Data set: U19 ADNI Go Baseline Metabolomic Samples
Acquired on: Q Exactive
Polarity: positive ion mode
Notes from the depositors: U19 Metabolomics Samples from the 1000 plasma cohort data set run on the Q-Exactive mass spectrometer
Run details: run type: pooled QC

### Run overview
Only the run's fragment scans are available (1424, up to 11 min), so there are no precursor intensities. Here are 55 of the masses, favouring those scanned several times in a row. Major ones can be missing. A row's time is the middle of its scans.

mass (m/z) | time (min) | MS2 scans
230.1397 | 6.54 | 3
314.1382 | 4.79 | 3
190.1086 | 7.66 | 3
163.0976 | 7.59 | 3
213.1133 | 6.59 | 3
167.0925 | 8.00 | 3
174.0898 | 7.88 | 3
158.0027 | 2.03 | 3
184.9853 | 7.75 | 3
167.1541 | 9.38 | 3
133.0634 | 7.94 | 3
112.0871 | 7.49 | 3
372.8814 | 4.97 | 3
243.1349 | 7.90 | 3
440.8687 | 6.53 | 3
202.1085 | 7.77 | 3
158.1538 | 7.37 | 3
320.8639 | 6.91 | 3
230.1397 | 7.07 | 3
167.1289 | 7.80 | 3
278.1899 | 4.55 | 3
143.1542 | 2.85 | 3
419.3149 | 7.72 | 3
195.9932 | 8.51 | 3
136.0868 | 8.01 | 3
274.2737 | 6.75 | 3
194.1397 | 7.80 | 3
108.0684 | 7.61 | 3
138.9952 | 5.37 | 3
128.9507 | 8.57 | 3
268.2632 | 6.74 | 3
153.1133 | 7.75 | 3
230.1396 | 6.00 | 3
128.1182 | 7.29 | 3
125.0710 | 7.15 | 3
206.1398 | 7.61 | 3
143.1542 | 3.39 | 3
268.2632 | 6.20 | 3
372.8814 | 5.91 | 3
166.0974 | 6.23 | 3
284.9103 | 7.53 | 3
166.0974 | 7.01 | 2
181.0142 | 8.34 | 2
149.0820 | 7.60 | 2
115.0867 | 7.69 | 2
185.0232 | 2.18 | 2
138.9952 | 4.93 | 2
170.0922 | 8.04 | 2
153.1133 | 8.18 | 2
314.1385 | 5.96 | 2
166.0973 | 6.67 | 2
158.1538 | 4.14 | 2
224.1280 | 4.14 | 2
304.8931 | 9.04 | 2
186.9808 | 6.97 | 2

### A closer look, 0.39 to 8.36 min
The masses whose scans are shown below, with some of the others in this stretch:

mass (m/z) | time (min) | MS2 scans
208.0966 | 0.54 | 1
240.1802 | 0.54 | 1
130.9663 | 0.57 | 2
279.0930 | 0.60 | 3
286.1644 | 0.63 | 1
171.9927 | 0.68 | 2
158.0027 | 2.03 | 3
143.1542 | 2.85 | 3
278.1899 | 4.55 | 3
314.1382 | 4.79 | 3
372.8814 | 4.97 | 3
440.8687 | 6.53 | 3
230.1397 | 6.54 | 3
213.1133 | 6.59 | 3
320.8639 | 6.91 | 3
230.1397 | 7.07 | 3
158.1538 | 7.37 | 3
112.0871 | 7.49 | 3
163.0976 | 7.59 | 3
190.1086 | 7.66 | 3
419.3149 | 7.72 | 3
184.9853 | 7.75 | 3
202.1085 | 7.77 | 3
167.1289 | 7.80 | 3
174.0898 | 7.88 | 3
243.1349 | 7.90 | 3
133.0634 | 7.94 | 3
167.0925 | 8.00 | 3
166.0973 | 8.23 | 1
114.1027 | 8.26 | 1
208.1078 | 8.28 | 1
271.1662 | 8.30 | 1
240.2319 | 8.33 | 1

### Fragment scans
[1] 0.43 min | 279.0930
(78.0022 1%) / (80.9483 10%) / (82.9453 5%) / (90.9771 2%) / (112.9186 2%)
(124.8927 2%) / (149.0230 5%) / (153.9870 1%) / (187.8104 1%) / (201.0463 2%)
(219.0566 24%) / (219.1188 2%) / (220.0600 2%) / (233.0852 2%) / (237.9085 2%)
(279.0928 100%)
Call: Best ion formula, uncertain: C18H16OP+. This scan alone may not settle the call.

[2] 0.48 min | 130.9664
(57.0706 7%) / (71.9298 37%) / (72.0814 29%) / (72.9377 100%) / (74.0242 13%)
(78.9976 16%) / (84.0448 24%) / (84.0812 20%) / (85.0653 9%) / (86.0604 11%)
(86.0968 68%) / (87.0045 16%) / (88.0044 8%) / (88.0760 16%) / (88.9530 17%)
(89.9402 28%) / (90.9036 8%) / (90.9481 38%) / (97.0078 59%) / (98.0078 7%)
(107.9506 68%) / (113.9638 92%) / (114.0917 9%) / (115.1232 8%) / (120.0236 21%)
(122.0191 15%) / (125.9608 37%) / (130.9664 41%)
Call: Reads as iron adduct ion (FeC2H5NO2+). Confidence 0.97.

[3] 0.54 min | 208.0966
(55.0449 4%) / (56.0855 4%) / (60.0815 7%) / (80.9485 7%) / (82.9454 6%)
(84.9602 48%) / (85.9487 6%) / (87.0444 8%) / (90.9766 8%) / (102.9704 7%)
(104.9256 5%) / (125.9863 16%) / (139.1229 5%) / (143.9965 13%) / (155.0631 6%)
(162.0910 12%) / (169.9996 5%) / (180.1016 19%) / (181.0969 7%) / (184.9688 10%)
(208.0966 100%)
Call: Mass differences fit CO to 180.1016, CH2O2 to 162.0910. Best ion formula, uncertain: C11H14NO3+. This scan alone may not settle the call.

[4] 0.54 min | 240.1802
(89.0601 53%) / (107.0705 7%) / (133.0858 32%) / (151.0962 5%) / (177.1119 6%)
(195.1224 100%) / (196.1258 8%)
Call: Mass differences fit C2H7N to 195.1224. Assigned ions: 195.1224 C8H19O5+, 107.0705 C4H11O3+, 89.0601 C4H9O2+. [M+NH4]+ of C10H22O5, probably 3,6,9,12-Tetraoxatetradecan-1-ol, CCOCCOCCOCCOCCO. Confidence 0.73. Likely class: Organooxygen compounds.
Candidates for C10H22O5 [M+NH4]+, with the chance of each:
  3,6,9,12-Tetraoxatetradecan-1-ol, CCOCCOCCOCCOCCO 0.73
  something else 0.27

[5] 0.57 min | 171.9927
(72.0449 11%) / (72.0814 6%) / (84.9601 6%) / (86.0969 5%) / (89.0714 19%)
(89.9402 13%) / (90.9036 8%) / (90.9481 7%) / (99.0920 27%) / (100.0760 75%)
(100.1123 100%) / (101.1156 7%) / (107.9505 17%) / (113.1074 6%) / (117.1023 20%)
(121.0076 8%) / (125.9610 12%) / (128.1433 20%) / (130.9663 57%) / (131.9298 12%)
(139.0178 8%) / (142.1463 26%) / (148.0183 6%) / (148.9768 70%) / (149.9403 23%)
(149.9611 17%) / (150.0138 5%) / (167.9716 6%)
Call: Likely inorganic or metal-containing ion. Confidence 0.80.

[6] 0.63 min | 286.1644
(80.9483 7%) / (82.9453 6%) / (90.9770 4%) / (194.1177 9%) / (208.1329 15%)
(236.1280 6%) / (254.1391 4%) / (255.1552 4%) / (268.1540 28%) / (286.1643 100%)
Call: Fragments: 268.1540 C14H22NO4+, 254.1391 C13H20NO4+, 236.1280 C13H18NO3+, 208.1329 C12H18NO2+, 194.1177 C11H16NO2+. Best ion formula, uncertain: C14H24NO5+. Confidence 0.84.

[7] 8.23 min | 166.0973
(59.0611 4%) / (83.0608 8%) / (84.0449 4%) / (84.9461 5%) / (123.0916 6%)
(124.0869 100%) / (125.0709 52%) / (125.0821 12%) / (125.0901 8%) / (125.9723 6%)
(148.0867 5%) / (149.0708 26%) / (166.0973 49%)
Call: Assigned ions: 149.0708 C8H9N2O+, 125.0709 C6H9N2O+, 124.0869 C6H10N3+. The ion is C8H12N3O+. Confidence 0.99.

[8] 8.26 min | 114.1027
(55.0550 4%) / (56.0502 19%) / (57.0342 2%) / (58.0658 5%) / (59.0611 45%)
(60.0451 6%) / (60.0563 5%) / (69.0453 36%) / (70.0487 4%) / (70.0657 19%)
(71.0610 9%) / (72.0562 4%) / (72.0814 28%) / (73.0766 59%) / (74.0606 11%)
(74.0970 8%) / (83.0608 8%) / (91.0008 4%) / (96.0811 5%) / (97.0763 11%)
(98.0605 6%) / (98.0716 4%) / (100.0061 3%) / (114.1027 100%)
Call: Peaks explained: 73.0766 C3H9N2+, 59.0611 C2H7N2+. The ion is C5H12N3+. Confidence 0.94.

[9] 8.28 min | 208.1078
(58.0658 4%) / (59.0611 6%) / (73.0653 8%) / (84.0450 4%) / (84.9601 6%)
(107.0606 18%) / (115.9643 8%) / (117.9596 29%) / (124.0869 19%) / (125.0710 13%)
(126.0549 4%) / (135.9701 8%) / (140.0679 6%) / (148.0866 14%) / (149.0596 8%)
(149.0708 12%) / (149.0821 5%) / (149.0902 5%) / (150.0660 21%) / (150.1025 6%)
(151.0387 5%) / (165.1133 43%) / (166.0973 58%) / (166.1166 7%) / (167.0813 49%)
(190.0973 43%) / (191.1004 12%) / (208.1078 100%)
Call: Assigned product ions: 190.0973 C10H12N3O+, 167.0813 C8H11N2O2+, 166.0973 C8H12N3O+, 150.0660 C7H8N3O+, 124.0869 C6H10N3+, 107.0606 C6H7N2+. The ion is C10H14N3O2+. Confidence 0.92.

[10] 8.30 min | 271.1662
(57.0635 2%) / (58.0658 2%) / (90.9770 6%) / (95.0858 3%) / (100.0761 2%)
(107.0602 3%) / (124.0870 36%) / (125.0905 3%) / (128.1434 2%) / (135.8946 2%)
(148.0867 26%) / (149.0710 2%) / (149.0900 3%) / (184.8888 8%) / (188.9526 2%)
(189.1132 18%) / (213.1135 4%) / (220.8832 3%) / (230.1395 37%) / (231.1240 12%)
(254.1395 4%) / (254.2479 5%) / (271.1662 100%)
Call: The ion is C14H19N6+. This ion alone may not settle the call. Confidence 0.98.

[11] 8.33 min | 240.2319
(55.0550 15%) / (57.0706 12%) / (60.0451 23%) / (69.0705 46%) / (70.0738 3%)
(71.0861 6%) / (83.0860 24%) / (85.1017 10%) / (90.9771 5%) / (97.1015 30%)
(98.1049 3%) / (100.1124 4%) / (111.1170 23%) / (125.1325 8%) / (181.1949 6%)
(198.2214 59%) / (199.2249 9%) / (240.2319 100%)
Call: Fragment formulas: 198.2214 C13H28N+, 111.1170 C8H15+, 97.1015 C7H13+, 83.0860 C6H11+, 69.0705 C5H9+, 60.0451 C2H6NO+. The ion is C15H30NO+. Confidence 1.00.

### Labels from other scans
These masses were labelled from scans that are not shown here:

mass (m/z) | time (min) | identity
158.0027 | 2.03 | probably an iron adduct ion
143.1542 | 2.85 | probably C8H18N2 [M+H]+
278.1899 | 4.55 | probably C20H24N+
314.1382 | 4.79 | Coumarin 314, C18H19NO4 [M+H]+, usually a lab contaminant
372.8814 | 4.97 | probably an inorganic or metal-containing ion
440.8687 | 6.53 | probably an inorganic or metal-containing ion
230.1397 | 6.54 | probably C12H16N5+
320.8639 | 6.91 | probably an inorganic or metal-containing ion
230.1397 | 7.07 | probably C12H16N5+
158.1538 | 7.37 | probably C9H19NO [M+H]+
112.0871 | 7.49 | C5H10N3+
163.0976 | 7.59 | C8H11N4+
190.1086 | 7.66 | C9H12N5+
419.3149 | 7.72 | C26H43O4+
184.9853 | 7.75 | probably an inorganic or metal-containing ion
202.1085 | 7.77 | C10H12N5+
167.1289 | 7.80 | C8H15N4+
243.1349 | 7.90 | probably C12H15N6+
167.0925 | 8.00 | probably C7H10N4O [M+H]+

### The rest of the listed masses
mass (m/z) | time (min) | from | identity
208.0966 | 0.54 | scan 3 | tentatively C11H14NO3+
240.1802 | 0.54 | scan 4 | likely 3,6,9,12-Tetraoxatetradecan-1-ol, C10H22O5 [M+NH4]+, usually a lab contaminant
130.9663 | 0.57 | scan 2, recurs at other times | probably an iron adduct ion (perhaps background, or a peak's tail)
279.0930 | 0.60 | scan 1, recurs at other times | tentatively C18H16OP+ (perhaps background, or a peak's tail)
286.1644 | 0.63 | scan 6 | tentatively C14H24NO5+
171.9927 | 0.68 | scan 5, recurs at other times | probably an inorganic or metal-containing ion (perhaps background, or a peak's tail)
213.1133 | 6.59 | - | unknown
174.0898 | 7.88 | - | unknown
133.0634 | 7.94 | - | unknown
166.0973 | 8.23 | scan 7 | C8H12N3O+
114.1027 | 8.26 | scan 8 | C5H12N3+
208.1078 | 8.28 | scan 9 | C10H14N3O2+
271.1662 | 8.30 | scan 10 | probably C14H19N6+
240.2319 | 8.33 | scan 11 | C15H30NO+